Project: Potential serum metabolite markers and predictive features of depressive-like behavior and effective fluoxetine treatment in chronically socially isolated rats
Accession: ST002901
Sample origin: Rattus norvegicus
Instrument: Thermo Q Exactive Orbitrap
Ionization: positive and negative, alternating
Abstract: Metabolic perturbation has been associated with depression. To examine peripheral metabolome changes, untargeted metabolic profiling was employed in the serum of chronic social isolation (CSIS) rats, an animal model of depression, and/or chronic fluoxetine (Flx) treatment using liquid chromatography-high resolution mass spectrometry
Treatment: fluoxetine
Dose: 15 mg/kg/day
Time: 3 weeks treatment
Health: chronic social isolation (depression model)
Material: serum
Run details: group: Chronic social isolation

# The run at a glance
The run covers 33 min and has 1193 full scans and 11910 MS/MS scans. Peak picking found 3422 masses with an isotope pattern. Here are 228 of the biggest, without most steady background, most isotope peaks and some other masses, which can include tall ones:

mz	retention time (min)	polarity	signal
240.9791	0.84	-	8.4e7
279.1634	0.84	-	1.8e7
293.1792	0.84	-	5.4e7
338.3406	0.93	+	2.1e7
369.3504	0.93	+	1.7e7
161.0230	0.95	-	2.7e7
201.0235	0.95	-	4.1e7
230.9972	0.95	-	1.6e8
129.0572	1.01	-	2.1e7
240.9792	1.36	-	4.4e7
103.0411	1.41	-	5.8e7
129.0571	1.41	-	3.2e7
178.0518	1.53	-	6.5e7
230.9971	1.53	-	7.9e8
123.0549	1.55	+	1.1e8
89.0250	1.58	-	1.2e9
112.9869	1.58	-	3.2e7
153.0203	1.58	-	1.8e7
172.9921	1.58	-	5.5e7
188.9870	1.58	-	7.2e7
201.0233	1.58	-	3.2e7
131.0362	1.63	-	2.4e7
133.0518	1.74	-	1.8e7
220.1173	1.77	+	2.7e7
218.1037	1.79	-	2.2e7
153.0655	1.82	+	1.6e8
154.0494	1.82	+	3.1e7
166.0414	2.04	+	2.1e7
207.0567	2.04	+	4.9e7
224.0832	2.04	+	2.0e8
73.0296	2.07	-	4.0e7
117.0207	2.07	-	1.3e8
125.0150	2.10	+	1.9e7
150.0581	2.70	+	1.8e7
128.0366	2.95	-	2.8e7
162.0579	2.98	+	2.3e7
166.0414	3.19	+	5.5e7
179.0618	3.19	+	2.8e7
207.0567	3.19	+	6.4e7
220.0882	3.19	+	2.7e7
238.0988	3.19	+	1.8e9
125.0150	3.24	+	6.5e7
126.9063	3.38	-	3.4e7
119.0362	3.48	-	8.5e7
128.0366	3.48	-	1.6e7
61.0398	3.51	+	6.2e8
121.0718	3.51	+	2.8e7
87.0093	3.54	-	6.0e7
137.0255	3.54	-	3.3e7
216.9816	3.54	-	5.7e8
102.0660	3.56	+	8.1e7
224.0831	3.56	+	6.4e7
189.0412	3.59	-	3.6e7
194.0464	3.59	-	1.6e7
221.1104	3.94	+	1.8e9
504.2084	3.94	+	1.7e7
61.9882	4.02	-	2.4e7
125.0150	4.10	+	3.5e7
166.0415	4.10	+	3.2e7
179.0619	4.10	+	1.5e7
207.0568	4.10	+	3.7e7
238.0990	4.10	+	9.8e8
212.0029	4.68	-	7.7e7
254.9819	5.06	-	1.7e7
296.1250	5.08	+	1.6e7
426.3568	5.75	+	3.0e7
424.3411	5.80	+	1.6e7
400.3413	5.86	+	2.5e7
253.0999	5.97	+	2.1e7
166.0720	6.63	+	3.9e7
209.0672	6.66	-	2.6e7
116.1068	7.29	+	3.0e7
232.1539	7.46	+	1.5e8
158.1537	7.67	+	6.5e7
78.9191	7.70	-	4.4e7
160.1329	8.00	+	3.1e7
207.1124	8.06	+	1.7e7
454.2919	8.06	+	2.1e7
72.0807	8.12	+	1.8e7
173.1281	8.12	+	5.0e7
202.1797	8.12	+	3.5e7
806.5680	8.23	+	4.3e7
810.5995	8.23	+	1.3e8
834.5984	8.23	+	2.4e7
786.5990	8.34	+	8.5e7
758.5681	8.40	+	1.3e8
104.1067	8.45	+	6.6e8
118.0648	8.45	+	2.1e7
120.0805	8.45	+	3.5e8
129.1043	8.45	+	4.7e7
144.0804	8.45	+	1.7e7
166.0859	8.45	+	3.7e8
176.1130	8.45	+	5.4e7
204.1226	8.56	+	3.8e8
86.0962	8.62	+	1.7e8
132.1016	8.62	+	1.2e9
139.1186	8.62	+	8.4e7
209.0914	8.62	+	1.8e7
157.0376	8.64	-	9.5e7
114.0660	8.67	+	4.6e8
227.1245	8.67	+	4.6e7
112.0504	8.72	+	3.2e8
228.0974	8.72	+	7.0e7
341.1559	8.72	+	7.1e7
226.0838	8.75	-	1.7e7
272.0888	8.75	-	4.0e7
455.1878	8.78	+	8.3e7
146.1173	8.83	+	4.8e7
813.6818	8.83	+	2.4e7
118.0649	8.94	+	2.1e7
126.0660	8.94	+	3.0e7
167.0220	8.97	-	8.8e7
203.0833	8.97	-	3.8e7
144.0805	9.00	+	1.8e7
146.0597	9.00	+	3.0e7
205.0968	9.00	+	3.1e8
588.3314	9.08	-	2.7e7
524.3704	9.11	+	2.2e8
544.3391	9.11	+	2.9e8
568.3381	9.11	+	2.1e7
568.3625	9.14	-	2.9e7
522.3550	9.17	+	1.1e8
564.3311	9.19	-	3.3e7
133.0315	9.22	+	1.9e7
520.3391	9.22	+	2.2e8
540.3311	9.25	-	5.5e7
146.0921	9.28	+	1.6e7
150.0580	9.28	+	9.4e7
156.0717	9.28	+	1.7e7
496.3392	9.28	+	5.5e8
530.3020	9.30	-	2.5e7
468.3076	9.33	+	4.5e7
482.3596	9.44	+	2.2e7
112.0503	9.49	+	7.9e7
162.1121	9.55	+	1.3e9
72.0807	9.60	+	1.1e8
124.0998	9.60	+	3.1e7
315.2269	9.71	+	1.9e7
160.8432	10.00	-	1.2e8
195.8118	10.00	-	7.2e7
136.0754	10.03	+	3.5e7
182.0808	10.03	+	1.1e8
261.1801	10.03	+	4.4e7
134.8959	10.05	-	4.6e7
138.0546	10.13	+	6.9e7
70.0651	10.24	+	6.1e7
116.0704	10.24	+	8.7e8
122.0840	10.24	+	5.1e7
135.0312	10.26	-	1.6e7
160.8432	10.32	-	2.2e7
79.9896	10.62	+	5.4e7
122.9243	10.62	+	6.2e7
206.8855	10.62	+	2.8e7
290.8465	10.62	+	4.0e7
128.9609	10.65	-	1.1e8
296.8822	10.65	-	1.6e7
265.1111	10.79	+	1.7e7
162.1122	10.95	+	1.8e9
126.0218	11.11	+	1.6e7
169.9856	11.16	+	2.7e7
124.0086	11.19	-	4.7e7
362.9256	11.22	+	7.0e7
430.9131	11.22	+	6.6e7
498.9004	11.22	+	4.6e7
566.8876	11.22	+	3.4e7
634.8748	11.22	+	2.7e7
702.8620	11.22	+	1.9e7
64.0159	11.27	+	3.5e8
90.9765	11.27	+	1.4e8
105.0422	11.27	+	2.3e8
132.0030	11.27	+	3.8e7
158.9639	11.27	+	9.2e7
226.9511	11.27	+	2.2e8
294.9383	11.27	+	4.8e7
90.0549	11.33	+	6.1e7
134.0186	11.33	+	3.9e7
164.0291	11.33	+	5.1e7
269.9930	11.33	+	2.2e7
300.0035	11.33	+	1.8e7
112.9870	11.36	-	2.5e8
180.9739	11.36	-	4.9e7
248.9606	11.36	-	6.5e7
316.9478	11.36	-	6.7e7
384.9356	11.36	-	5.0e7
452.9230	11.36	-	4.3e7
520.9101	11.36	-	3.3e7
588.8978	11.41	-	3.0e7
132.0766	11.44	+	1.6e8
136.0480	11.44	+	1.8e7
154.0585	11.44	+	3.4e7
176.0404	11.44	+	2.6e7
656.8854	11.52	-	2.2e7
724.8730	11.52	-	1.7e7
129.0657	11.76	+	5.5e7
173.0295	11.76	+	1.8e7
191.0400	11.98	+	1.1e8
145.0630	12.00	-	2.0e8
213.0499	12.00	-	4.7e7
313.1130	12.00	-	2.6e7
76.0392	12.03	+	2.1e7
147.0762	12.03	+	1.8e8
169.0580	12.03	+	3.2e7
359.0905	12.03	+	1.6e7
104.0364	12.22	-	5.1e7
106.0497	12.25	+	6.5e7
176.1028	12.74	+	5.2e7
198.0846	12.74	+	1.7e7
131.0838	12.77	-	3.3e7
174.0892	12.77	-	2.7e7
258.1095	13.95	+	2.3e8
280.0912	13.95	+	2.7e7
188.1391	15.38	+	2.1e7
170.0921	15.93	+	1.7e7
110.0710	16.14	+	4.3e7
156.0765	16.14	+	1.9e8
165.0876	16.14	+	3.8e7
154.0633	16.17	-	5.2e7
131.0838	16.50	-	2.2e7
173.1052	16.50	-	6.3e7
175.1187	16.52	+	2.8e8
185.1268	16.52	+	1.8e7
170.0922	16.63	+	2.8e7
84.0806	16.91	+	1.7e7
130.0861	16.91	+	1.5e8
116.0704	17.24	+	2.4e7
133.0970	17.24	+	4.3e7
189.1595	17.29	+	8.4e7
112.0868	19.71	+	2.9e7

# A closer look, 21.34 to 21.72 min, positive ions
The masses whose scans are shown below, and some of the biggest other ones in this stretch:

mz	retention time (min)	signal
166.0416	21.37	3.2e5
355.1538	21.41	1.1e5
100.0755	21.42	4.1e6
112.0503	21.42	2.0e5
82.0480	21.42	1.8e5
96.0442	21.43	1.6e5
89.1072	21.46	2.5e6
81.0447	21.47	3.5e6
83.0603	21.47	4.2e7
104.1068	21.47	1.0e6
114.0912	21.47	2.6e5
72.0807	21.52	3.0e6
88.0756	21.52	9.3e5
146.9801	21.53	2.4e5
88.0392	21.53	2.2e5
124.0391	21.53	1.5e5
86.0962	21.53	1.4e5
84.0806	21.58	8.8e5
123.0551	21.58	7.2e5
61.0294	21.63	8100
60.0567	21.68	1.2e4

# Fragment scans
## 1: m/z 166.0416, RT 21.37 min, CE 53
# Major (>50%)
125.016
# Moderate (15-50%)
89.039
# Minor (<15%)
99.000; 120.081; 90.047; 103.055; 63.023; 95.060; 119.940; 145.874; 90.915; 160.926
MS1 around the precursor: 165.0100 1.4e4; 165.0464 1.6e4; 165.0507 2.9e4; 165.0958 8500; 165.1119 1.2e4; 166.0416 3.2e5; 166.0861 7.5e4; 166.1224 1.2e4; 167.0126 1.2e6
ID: Ion formula C9H9ClN+; adduct and structure open. (p = 0.99).
Peak formulas, by exact mass: 63.023 = C5H3+; 89.039 = C7H5+ (C2H4ClN lost); 99.000 = C5H4Cl+ (C4H5N lost); 103.055 = C8H7+ (CH2ClN lost); 125.016 = C7H6Cl+ (C2H3N lost)

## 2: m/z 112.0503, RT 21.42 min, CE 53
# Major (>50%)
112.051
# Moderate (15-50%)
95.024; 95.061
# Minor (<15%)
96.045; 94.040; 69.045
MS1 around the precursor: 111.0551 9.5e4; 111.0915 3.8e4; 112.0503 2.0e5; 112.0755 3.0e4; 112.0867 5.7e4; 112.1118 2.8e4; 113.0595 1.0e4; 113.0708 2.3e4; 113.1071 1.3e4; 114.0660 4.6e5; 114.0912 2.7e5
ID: Likely Cytosine, N=c1ccnc(O)[nH]1 (C4H5N3O, [M+H]+). (p = 0.76). Class: Diazines.
Chance of each structure for C4H5N3O [M+H]+: 0.76 Cytosine, N=c1ccnc(O)[nH]1; 0.24 other
Peak formulas, by exact mass: 69.045 = C3H5N2+ (HNCO lost); 94.040 = C4H4N3+ (H2O lost); 95.024 = C4H3N2O+ (NH3 lost); 112.051 = C4H6N3O+ precursor

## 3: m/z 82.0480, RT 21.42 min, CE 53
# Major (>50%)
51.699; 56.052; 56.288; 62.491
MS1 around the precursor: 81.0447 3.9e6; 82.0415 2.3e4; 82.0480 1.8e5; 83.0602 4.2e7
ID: Ion formula C4H5N2+; adduct and structure open. What was isolated is the M+1 isotope of that ion.

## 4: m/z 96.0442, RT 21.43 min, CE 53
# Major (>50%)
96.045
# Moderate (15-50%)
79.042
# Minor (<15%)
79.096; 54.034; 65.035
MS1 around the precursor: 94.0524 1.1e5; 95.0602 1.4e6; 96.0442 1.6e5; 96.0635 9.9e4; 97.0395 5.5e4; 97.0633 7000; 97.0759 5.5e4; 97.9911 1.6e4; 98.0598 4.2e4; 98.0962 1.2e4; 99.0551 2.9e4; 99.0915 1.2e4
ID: Ion C5H6NO+, likely [M+H]+ of C5H5NO; structure open. (p = 0.77).
Chance of each structure for C5H5NO [M+H]+: 0.41 Pyridine-N-oxide, [O-][n+]1ccccc1; 0.03 nitrosomethylcyclobutadiene, O=NCC1=CC=C1; 0.03 3-nitrosobicyclo[2.1.0]pent-1(5)-ene, O=NC1CC2=CC21; 0.53 other
Peak formulas, by exact mass: 54.034 = C3H4N+ (C2H2O lost); 79.042 = C5H5N+•; 96.045 = C5H6NO+ precursor

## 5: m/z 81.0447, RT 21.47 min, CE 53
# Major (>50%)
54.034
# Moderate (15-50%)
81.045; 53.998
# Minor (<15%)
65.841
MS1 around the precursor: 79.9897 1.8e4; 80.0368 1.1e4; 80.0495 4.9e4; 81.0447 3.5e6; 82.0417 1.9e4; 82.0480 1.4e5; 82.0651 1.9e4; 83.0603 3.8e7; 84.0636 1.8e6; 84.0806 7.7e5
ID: Ion C4H5N2+, likely [M+H]+ of C4H4N2; structure open. (p = 0.88).
Chance of each structure for C4H4N2 [M+H]+: 0.29 Pyrimidine, c1cncnc1; 0.07 Pyridazine, c1ccnnc1; 0.07 Pyrazine, c1cnccn1; 0.57 other
Peak formulas, by exact mass: 54.034 = C3H4N+ (HCN lost); 81.045 = C4H5N2+ precursor

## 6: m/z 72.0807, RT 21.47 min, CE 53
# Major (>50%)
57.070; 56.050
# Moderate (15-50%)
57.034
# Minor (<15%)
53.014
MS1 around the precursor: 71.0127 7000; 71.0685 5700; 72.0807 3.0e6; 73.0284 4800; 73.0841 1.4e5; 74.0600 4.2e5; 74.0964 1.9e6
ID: Ion C4H10N+, likely [M+H]+ of C4H9N; structure open.

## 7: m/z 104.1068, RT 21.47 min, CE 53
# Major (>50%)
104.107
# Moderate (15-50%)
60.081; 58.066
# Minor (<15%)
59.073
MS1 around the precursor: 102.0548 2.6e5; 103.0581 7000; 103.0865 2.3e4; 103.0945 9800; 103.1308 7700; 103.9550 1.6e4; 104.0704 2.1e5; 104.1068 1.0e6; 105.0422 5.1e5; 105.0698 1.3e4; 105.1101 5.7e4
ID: Tentatively Choline, C[N+](C)(C)CCO (C5H14NO, [M]+). (p = 0.67). Class: Organonitrogen compounds.
Chance of each structure for C5H14NO [M]+: 0.67 Choline, C[N+](C)(C)CCO; 0.33 other
Peak formulas, by exact mass: 58.066 = C3H8N+ (C2H6O lost); 60.081 = C3H10N+ (C2H4O lost); 104.107 = C5H14NO+ precursor

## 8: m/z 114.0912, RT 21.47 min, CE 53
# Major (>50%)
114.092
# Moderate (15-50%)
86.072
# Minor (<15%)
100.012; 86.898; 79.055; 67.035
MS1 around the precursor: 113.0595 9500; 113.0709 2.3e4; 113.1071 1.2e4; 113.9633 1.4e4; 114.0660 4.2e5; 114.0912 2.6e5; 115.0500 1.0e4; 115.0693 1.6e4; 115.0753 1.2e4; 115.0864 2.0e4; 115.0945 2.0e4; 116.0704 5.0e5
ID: Ion formula probably C6H12NO+. The spectrum may be mixed.

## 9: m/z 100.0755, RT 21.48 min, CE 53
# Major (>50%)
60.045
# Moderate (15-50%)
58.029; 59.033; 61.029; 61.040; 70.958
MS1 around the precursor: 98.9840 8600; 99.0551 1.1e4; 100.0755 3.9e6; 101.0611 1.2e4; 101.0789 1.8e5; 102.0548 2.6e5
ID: Ion formula C5H10NO+; adduct and structure open. (p = 1.00).
Peak formulas, by exact mass: 58.029 = C2H4NO+ (C3H6 lost); 60.045 = C2H6NO+ (C3H4 lost)

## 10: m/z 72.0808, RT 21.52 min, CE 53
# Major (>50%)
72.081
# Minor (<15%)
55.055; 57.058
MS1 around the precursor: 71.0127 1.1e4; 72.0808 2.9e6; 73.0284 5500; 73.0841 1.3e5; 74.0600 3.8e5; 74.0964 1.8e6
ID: Ion C4H10N+, likely [M+H]+ of C4H9N; structure open. A better scan would help confirm this. (p = 0.85).
Chance of each structure: 0.38 Pyrrolidine, C1CCNC1 as [M+H]+; 0.05 1-amino-2-methylpropan-2-ol, CC(C)(O)CN as [M+H-H2O]+; 0.57 other
Peak formulas, by exact mass: 55.055 = C4H7+ (NH3 lost); 72.081 = C4H10N+ precursor

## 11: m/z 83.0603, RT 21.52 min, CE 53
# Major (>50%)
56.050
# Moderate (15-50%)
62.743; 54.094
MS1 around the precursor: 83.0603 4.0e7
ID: Ion C4H7N2+, likely [M+H]+ of C4H6N2; structure open. A better scan would help confirm this. (p = 0.71).
Chance of each structure for C4H6N2 [M+H]+: 0.37 Fomepizole, Cc1cn[nH]c1; 0.11 1-Methylimidazole, Cn1ccnc1; 0.05 4-methylimidazole, Cc1cnc[nH]1; 0.47 other
Peak formulas, by exact mass: 56.050 = C3H6N+ (HCN lost)

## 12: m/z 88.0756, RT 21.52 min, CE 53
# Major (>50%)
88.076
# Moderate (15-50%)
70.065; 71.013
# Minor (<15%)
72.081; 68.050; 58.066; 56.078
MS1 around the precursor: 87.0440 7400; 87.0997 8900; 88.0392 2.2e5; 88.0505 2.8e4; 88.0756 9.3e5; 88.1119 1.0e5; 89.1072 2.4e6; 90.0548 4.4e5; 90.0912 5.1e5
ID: Ion C4H10NO+, likely [M+H]+ of C4H9NO; structure open. (p = 0.92).
Chance of each structure for C4H9NO [M+H]+: 0.17 2-(1-Aziridinyl)ethanol, OCCN1CC1; 0.06 pyrrolidin-3-ol, OC1CCNC1; 0.06 Morpholine, C1COCCN1; 0.04 3-aminobutan-2-one, CC(=O)C(C)N; 0.67 other
Peak formulas, by exact mass: 58.066 = C3H8N+ (CH2O lost); 70.065 = C4H8N+ (H2O lost); 88.076 = C4H10NO+ precursor

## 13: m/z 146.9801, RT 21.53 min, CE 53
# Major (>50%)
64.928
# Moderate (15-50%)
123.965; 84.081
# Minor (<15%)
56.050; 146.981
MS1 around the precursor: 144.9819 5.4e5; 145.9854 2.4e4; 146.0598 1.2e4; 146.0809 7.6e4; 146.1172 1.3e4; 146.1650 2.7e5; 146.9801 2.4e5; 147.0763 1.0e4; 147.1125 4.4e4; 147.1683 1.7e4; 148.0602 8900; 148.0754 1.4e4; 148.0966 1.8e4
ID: Likely inorganic or metal-containing ion. (p = 0.80)

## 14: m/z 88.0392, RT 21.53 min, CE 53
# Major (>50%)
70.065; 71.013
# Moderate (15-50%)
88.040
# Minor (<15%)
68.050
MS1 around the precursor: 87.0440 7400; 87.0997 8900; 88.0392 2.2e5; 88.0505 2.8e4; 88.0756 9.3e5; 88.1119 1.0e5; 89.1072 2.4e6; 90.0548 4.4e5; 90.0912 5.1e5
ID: Ion formula C3H6NO2+; adduct and structure open. The spectrum may be mixed.

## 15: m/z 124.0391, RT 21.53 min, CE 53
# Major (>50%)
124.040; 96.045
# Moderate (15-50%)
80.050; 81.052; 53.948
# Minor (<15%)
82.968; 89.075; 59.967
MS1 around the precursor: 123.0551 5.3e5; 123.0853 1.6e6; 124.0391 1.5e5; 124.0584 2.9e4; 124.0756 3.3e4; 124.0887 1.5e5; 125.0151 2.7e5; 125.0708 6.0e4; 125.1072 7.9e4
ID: Ion C6H6NO2+, likely [M+H]+ of C6H5NO2; structure open. A better scan would help confirm this. (p = 0.81) The spectrum may be mixed.
Chance of each structure for C6H5NO2 [M+H]+: 0.44 nicotinic acid, O=C(O)c1cccnc1; 0.11 Isonicotinic acid, O=C(O)c1ccncc1; 0.03 2-Hydroxy-4-imino-2,5-cyclohexadienone, NC1=CC(=O)C(=O)C=C1; 0.42 other
Peak formulas, by exact mass: 80.050 = C5H6N+ (CO2 lost); 96.045 = C5H6NO+ (CO lost); 124.040 = C6H6NO2+ precursor

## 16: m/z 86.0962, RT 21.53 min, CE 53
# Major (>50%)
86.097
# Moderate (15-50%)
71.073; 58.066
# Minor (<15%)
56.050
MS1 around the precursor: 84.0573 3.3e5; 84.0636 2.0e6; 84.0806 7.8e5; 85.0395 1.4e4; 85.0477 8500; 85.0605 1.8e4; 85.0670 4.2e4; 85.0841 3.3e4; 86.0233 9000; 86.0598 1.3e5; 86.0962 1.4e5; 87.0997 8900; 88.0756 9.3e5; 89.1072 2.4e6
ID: Ion formula C5H12N+; adduct and structure open. (p = 1.00). Class: Organonitrogen compounds.
Peak formulas, by exact mass: 56.050 = C3H6N+ (C2H6 lost); 58.066 = C3H8N+ (C2H4 lost); 86.097 = C5H12N+ precursor

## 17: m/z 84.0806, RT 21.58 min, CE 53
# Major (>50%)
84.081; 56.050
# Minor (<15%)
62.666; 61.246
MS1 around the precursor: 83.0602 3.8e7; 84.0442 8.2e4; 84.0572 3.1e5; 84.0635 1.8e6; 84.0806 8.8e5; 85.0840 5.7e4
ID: Ion C5H10N+, likely [M+H]+ of C5H9N; structure open. A better scan would help confirm this. (p = 0.80) The spectrum may be mixed.
Chance of each structure for C5H9N [M+H]+: 0.13 Pentanenitrile, CCCCC#N; 0.05 2-Methylbutyronitrile, CCC(C)C#N; 0.82 other
Peak formulas, by exact mass: 56.050 = C3H6N+ (C2H4 lost); 84.081 = C5H10N+ precursor

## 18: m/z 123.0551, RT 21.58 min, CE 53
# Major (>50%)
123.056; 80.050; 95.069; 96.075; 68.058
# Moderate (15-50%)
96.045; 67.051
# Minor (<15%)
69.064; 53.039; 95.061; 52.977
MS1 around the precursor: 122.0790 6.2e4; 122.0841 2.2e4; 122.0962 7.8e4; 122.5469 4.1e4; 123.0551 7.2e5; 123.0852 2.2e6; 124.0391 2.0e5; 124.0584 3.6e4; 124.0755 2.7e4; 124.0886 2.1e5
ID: Nicotinamide, NC(=O)c1cccnc1; C6H6N2O, [M+H]+. No standard was run. The spectrum may be mixed.

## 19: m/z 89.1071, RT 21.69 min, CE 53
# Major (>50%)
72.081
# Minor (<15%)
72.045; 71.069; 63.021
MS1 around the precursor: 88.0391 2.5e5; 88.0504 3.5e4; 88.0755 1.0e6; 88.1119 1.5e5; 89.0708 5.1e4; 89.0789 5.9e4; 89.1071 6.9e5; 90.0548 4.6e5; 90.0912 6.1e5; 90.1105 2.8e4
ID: Putrescine, NCCCCN; C4H12N2, [M+H]+. No standard was run. (p = 0.91). Class: Organonitrogen compounds.
Chance of each structure for C4H12N2 [M+H]+: 0.91 Putrescine, NCCCCN; 0.09 other
Peak formulas, by exact mass: 72.081 = C4H10N+ (NH3 lost)

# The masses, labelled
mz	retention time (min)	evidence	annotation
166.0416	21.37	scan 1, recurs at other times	C9H9ClN+ (perhaps background, or a peak's tail)
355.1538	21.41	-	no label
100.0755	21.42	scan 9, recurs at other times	C5H10NO+ (perhaps background, or a peak's tail)
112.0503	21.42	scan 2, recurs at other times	likely Cytosine, C4H5N3O [M+H]+ (perhaps background, or a peak's tail)
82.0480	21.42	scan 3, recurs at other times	perhaps an isotope peak of C4H5N2+ (perhaps background, or a peak's tail)
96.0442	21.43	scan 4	probably C5H5NO [M+H]+
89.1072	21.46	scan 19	Putrescine, C4H12N2 [M+H]+
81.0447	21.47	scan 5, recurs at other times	probably C4H4N2 [M+H]+ (perhaps background, or a peak's tail)
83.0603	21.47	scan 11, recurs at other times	probably C4H6N2 [M+H]+ (perhaps background, or a peak's tail)
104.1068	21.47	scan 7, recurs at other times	tentatively Choline, C5H14NO [M]+ (perhaps background, or a peak's tail)
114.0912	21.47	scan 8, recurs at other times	tentatively C6H12NO+ (the spectrum may be mixed) (perhaps background, or a peak's tail)
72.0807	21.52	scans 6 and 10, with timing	probably [M+H-NH3]+ of the molecule that gives 89.1072 (Putrescine)
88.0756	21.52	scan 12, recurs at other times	probably C4H9NO [M+H]+ (perhaps background, or a peak's tail)
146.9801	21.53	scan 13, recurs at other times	probably an inorganic or metal-containing ion (perhaps background, or a peak's tail)
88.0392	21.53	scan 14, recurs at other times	probably C3H6NO2+ (the spectrum may be mixed) (perhaps background, or a peak's tail)
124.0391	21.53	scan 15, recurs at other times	probably C6H5NO2 [M+H]+ (the spectrum may be mixed) (perhaps background, or a peak's tail)
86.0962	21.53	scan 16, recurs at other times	C5H12N+ (perhaps background, or a peak's tail)
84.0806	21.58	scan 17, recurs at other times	probably C5H9N [M+H]+ (the spectrum may be mixed) (perhaps background, or a peak's tail)
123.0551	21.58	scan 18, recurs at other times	likely Nicotinamide, C6H6N2O [M+H]+ (the spectrum may be mixed) (perhaps background, or a peak's tail)
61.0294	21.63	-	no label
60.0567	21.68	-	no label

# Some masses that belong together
- At 21.46 min, 2 masses probably come from one molecule, Putrescine (C4H12N2): 89.1072 [M+H]+ and 72.0807 [M+H-NH3]+.